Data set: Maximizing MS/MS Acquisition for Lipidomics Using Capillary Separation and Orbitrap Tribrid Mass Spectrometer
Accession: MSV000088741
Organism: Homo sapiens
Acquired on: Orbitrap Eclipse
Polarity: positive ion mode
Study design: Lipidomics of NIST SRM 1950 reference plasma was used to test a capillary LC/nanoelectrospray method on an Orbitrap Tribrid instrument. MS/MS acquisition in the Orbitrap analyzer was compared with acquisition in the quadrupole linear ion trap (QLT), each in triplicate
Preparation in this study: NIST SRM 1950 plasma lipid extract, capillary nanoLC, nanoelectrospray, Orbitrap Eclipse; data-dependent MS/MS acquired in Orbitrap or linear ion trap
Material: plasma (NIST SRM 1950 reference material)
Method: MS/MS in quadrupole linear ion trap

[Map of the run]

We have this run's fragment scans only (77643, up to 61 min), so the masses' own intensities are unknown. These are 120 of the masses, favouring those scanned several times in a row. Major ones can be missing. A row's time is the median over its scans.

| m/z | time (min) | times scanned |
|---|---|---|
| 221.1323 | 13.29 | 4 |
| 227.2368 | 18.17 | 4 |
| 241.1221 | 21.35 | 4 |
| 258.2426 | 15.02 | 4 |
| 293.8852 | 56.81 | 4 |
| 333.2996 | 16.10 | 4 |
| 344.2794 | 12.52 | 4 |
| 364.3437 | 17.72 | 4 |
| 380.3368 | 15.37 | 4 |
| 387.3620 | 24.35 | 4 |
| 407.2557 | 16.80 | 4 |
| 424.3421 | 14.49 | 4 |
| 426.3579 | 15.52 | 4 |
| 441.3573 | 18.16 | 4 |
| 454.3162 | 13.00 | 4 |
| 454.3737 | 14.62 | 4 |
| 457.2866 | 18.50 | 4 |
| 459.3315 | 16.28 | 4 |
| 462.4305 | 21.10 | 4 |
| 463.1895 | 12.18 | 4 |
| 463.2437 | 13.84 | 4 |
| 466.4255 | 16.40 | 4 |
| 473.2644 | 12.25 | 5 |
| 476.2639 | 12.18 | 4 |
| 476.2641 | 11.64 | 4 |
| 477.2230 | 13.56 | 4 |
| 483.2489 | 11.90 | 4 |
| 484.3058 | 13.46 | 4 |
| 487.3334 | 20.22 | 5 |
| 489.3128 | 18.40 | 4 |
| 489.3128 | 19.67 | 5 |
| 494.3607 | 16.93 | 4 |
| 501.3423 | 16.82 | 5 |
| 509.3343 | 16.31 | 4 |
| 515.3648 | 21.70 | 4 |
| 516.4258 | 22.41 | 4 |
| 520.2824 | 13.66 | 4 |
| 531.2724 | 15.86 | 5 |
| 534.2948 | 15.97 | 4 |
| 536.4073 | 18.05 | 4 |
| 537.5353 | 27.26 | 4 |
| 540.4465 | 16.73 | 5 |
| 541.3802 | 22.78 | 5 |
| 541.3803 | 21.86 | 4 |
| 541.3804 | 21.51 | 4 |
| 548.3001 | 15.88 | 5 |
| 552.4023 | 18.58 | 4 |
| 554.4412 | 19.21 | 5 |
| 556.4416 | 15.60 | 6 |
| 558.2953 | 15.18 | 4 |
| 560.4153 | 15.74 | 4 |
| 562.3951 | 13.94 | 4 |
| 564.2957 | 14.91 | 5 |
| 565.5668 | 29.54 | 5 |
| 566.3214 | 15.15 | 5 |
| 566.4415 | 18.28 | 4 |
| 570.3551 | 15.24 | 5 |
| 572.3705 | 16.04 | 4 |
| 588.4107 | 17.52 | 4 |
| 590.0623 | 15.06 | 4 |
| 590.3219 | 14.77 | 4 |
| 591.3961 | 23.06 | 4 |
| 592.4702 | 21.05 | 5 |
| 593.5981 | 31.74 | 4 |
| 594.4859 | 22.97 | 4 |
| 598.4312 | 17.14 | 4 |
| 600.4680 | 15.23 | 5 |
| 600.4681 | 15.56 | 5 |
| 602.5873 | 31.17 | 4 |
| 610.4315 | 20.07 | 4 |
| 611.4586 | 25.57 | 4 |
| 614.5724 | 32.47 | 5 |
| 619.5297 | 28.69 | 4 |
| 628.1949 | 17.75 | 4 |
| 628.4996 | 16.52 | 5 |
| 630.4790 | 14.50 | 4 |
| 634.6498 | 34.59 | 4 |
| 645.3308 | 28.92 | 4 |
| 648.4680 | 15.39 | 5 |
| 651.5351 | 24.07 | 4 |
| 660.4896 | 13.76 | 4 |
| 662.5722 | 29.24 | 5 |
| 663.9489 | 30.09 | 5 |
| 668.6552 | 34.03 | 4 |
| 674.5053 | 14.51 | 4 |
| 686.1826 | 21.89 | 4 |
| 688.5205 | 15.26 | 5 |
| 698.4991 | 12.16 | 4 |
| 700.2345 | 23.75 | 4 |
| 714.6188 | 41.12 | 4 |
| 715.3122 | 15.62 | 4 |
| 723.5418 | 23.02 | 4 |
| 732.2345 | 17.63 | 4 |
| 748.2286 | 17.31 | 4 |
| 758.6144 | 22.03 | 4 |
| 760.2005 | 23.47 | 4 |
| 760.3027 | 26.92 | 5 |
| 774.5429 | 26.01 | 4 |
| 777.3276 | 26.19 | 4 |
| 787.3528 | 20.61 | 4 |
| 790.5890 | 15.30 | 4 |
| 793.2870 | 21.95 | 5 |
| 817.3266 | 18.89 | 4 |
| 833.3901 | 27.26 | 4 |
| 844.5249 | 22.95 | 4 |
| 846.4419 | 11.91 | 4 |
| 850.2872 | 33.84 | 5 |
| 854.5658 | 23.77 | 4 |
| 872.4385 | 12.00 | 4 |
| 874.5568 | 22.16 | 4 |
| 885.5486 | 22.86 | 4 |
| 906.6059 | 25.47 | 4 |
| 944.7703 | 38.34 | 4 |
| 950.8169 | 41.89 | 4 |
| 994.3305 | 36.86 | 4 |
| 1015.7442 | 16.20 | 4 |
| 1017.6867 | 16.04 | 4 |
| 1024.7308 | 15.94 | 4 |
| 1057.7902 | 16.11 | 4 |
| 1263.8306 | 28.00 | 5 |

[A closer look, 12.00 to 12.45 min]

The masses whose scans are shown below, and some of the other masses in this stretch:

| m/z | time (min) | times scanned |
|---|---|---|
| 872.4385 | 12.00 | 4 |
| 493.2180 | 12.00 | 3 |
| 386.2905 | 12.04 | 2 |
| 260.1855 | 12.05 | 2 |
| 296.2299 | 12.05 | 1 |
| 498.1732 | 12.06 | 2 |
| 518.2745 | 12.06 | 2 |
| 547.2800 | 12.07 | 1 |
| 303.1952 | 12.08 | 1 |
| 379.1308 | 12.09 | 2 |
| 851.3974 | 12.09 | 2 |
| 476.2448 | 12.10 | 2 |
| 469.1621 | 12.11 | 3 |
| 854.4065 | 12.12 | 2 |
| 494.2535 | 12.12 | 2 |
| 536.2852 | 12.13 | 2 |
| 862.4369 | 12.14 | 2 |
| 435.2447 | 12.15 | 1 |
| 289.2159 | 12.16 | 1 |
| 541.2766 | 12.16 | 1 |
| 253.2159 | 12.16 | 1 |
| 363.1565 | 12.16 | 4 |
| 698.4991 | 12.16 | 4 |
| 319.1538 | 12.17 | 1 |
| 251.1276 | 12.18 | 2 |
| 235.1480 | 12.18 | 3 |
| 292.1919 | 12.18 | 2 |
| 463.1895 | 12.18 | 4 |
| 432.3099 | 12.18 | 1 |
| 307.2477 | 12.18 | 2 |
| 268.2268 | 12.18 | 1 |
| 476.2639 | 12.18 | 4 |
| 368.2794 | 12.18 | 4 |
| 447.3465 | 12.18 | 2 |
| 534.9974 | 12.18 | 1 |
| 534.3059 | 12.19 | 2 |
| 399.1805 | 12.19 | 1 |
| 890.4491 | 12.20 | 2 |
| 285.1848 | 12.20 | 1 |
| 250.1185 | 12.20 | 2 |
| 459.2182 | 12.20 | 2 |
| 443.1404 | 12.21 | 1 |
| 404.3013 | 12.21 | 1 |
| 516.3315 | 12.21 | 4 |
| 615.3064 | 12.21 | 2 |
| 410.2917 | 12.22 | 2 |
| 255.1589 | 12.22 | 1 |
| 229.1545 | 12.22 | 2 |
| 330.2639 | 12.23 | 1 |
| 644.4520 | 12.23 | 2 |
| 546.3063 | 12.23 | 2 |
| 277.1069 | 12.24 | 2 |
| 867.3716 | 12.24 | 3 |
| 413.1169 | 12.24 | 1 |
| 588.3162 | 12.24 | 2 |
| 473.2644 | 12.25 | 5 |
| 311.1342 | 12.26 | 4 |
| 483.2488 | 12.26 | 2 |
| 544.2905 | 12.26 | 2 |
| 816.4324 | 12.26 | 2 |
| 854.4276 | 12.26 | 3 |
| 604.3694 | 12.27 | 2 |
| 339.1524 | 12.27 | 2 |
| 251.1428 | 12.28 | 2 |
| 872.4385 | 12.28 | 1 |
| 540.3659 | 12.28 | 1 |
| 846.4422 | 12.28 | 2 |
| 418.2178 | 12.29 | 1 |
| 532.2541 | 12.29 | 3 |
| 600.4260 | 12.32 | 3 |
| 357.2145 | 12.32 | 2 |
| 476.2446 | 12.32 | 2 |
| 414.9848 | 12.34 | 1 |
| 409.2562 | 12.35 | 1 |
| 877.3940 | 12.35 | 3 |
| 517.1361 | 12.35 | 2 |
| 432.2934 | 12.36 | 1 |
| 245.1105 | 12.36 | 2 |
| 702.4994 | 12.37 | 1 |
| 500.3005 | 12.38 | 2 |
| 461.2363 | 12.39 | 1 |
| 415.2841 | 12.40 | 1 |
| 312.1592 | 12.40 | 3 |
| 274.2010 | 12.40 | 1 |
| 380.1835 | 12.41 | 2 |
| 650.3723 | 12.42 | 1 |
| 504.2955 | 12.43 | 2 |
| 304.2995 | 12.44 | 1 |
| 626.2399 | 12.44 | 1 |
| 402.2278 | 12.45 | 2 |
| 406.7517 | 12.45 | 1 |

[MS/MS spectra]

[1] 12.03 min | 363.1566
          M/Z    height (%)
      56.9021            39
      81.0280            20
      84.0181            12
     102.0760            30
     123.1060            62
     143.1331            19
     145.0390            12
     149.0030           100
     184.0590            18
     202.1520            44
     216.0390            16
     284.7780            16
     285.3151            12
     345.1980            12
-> Ion formula probably C21H24NaO4+. This ion alone may not settle the call. Some main peaks are unassigned, so the spectrum may be mixed.

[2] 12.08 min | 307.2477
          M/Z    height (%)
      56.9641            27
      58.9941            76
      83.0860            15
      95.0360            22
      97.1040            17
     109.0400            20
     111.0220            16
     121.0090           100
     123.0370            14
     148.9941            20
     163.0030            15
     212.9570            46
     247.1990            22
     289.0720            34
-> Unknown.

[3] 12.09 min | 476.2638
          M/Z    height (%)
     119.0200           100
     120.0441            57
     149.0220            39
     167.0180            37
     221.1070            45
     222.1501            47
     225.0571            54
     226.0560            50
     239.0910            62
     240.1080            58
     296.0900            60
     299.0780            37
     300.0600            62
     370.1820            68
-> Likely siloxane background ion. A better scan would help confirm this.

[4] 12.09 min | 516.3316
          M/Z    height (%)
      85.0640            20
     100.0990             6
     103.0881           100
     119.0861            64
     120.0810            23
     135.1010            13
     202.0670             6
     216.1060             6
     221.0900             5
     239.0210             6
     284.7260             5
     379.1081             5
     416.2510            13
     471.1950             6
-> No confident match or formula.

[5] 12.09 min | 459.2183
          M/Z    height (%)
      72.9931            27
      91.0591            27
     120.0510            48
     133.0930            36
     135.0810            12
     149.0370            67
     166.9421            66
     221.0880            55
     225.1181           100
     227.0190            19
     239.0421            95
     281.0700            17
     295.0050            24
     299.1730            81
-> Likely siloxane background ion. A better scan would help confirm this.

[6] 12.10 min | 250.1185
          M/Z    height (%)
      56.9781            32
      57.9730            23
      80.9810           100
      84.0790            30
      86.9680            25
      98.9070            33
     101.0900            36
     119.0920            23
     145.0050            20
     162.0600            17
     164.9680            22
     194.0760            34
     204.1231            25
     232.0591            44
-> No confident match or formula.

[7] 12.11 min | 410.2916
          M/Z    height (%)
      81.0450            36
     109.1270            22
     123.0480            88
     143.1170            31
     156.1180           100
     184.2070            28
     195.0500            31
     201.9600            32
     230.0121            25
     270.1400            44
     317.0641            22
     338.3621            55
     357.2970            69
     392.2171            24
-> Unassigned.

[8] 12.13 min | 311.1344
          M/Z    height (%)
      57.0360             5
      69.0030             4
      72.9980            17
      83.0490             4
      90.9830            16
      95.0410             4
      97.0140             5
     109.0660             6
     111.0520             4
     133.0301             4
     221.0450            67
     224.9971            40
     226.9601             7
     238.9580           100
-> Likely siloxane background ion. A better scan would help confirm this.

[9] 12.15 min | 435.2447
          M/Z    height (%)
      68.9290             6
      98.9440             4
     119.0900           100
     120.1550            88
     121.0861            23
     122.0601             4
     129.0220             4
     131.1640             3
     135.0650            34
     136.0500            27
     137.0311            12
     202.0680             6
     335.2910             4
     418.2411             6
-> No confident match or formula.

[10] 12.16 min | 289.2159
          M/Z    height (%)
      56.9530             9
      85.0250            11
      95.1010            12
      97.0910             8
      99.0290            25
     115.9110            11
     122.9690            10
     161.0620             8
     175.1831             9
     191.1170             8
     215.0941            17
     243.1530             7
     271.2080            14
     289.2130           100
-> No annotation.

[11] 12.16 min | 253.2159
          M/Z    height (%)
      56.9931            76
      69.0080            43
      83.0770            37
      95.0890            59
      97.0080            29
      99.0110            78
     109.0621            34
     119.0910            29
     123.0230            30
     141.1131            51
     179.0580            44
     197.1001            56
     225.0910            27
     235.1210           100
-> Unassigned.

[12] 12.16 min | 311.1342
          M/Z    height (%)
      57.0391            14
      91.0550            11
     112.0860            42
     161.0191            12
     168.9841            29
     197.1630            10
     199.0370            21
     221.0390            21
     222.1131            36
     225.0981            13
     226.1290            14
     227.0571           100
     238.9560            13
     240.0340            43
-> Likely siloxane background ion. A better scan would help confirm this.

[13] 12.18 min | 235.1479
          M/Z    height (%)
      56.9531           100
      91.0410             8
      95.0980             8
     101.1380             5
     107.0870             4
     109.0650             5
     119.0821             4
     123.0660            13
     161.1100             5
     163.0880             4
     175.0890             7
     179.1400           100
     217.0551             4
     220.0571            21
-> Ion formula probably C18H19+. A better scan would help confirm this.

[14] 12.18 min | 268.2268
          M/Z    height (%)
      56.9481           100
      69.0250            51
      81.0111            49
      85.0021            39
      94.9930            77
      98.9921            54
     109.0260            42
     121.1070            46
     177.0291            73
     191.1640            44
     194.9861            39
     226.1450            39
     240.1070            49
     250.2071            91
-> Ion formula probably C16H30NO2+. Some main peaks are unassigned, so the spectrum may be mixed.

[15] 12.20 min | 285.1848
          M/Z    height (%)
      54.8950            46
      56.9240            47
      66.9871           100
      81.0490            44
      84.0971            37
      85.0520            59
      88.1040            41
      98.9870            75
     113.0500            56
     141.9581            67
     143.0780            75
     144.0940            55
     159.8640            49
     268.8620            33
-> No confident match or formula.

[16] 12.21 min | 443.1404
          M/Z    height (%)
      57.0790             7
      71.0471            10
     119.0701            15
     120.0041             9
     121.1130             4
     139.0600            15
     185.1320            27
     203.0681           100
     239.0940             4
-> Formula candidates: C17H23N4O10+ 0.19.

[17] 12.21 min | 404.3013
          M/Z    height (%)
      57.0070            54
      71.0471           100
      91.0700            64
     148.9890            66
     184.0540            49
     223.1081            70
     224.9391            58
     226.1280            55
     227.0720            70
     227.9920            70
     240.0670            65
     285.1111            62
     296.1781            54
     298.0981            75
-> Ion formula probably C21H42NO6+. This ion alone may not settle the call. Some main peaks are unassigned, so the spectrum may be mixed.

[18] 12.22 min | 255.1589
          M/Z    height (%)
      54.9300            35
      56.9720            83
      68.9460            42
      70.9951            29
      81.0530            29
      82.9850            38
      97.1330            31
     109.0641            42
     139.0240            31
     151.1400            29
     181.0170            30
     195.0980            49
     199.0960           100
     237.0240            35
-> Ion formula probably C14H23O4+. Some main peaks are unassigned, so the spectrum may be mixed.

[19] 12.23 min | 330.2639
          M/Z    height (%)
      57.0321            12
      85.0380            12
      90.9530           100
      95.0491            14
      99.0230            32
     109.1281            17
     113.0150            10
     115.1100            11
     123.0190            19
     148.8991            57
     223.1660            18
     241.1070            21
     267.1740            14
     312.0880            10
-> Ion formula probably C18H36NO4+. Some main peaks are unassigned, so the spectrum may be mixed.

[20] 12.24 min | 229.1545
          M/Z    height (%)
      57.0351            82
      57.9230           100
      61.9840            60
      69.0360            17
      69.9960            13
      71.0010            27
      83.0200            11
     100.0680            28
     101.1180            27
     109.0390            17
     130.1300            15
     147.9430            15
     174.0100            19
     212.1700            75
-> Ion formula probably C11H21N2O3+. A better scan would help confirm this. Some main peaks are unassigned, so the spectrum may be mixed.

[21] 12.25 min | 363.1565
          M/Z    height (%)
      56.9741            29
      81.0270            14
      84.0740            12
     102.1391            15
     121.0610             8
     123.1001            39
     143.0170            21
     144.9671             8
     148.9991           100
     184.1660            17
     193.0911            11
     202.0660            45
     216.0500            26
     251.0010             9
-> Ion formula probably C21H24NaO4+. This ion alone may not settle the call. Some main peaks are unassigned, so the spectrum may be mixed.

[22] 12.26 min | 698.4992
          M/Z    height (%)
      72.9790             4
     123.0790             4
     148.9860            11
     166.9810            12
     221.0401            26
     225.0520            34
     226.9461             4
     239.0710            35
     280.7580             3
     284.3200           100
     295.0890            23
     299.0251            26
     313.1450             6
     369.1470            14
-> Likely siloxane background ion. A better scan would help confirm this.

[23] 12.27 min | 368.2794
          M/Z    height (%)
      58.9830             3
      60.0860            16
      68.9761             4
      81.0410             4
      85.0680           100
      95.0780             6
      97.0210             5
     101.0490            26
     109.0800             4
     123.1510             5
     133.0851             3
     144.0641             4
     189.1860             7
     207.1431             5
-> Ion formula probably C21H38NO4+. Some main peaks are unassigned, so the spectrum may be mixed.

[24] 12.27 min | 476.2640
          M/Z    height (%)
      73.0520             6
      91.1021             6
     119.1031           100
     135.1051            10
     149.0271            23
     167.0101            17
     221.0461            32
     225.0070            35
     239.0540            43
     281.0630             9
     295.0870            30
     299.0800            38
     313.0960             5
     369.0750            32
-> Likely siloxane background ion. A better scan would help confirm this.

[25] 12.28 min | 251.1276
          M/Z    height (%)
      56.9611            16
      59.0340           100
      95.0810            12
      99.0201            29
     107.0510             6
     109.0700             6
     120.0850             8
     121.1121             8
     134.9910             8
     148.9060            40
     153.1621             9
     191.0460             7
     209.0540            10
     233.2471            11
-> The ion is C14H19O4+. A better scan would help confirm this. Some main peaks are unassigned, so the spectrum may be mixed.

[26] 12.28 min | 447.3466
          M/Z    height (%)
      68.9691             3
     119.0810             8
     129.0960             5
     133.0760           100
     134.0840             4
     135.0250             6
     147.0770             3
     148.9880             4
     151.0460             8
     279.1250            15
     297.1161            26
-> Ion formula probably C28H47O4+. A better scan would help confirm this. Some main peaks are unassigned, so the spectrum may be mixed.

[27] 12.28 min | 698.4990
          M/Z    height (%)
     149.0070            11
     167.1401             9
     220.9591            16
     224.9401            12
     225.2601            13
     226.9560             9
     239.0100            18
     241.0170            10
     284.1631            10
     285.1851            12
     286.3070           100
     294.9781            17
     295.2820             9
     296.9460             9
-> Likely siloxane background ion. A better scan would help confirm this.

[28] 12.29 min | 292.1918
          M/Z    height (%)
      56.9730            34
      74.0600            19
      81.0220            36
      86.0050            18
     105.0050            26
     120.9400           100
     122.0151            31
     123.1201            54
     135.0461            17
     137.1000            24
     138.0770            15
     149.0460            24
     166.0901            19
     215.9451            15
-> Not annotated.

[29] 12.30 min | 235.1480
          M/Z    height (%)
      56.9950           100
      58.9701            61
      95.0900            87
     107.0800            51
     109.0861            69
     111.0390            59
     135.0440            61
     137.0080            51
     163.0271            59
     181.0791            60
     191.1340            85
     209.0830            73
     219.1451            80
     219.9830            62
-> Ion formula probably C18H19+. A better scan would help confirm this. Some main peaks are unassigned, so the spectrum may be mixed.

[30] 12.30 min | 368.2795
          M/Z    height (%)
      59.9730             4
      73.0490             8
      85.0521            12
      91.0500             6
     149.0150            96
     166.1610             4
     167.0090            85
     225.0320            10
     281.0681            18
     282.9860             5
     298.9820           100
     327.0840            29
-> The ion is C21H38NO4+. A better scan would help confirm this. Some main peaks are unassigned, so the spectrum may be mixed.

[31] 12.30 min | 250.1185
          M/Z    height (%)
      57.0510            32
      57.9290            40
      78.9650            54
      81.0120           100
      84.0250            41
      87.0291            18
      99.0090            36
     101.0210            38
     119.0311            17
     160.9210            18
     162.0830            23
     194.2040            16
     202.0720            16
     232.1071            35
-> Neutral losses: H2O to 232.1071.

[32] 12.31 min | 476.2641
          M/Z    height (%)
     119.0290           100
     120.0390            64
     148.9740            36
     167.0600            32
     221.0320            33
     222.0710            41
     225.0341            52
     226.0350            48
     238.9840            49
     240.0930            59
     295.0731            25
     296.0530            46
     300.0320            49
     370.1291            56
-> Ion formula probably C26H38NO7+. Some main peaks are unassigned, so the spectrum may be mixed.

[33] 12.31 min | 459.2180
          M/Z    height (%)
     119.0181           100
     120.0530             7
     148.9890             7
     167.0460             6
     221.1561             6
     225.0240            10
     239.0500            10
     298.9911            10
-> Likely siloxane background ion. A better scan would help confirm this.

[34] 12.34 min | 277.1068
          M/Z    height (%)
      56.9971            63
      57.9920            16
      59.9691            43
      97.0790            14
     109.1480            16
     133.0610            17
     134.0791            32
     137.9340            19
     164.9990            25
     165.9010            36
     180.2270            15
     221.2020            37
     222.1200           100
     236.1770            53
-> No confident match or formula.

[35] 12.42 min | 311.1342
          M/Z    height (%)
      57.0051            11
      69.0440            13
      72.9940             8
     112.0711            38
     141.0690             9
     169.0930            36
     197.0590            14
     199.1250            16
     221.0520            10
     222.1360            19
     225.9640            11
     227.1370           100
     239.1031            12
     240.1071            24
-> Likely siloxane background ion. A better scan would help confirm this.

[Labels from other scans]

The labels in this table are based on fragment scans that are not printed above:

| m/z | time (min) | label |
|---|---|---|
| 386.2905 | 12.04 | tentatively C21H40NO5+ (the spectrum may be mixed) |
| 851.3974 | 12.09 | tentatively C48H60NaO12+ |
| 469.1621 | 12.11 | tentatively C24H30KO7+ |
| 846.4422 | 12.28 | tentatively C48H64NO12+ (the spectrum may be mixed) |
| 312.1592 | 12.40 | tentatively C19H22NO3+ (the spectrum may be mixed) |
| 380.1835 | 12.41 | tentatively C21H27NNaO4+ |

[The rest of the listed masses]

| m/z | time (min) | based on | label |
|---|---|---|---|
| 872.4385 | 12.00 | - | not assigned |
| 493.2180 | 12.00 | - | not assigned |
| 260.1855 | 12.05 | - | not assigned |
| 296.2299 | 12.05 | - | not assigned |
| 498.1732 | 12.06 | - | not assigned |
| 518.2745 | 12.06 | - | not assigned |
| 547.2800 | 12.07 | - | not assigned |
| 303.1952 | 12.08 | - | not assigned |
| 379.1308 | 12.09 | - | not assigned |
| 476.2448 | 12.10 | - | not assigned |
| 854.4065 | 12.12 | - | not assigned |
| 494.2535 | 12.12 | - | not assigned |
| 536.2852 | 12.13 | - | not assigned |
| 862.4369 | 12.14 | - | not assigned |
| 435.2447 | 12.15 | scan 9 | not assigned |
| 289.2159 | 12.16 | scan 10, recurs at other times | not assigned (perhaps background, or a peak's tail) |
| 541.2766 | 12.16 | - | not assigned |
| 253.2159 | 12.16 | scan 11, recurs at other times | not assigned (perhaps background, or a peak's tail) |
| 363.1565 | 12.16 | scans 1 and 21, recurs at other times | tentatively C21H24NaO4+ (the spectrum may be mixed) (perhaps background, or a peak's tail) |
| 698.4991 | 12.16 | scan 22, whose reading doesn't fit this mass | not assigned |
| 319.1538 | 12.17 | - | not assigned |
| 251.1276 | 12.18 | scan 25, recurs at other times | probably C14H19O4+ (the spectrum may be mixed) (perhaps background, or a peak's tail) |
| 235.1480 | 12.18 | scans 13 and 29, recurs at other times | tentatively C18H19+ (perhaps background, or a peak's tail) |
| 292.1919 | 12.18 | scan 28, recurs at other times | not assigned (perhaps background, or a peak's tail) |
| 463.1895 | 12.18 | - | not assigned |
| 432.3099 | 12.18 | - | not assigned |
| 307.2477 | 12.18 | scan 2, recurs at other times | not assigned (perhaps background, or a peak's tail) |
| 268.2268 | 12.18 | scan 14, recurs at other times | tentatively C16H30NO2+ (the spectrum may be mixed) (perhaps background, or a peak's tail) |
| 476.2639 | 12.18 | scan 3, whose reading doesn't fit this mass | not assigned |
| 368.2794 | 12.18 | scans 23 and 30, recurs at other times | tentatively C21H38NO4+ (the spectrum may be mixed) (perhaps background, or a peak's tail) |
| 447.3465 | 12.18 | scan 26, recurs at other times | tentatively C28H47O4+ (the spectrum may be mixed) (perhaps background, or a peak's tail) |
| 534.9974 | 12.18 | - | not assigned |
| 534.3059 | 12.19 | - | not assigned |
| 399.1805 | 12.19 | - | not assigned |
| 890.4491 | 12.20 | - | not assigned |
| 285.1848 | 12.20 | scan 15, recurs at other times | not assigned (perhaps background, or a peak's tail) |
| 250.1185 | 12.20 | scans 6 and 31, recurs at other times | not assigned (perhaps background, or a peak's tail) |
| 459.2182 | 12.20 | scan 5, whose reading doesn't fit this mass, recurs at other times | not assigned (perhaps background, or a peak's tail) |
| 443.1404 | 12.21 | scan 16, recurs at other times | not assigned (perhaps background, or a peak's tail) |
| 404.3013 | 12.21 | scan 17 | tentatively C21H42NO6+ (the spectrum may be mixed) |
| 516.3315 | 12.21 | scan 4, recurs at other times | not assigned (perhaps background, or a peak's tail) |
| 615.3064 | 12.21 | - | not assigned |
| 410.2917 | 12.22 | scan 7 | not assigned |
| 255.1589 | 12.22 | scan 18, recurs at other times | tentatively C14H23O4+ (the spectrum may be mixed) (perhaps background, or a peak's tail) |
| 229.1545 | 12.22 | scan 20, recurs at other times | tentatively C11H21N2O3+ (the spectrum may be mixed) (perhaps background, or a peak's tail) |
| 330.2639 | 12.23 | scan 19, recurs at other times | tentatively C18H36NO4+ (the spectrum may be mixed) (perhaps background, or a peak's tail) |
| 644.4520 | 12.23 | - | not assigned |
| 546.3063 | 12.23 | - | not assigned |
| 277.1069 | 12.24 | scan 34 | not assigned |
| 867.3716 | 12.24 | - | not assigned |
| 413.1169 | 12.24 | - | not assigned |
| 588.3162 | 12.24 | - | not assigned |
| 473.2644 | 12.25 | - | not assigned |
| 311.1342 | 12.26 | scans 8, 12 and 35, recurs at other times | probably a siloxane background ion (perhaps background, or a peak's tail) |
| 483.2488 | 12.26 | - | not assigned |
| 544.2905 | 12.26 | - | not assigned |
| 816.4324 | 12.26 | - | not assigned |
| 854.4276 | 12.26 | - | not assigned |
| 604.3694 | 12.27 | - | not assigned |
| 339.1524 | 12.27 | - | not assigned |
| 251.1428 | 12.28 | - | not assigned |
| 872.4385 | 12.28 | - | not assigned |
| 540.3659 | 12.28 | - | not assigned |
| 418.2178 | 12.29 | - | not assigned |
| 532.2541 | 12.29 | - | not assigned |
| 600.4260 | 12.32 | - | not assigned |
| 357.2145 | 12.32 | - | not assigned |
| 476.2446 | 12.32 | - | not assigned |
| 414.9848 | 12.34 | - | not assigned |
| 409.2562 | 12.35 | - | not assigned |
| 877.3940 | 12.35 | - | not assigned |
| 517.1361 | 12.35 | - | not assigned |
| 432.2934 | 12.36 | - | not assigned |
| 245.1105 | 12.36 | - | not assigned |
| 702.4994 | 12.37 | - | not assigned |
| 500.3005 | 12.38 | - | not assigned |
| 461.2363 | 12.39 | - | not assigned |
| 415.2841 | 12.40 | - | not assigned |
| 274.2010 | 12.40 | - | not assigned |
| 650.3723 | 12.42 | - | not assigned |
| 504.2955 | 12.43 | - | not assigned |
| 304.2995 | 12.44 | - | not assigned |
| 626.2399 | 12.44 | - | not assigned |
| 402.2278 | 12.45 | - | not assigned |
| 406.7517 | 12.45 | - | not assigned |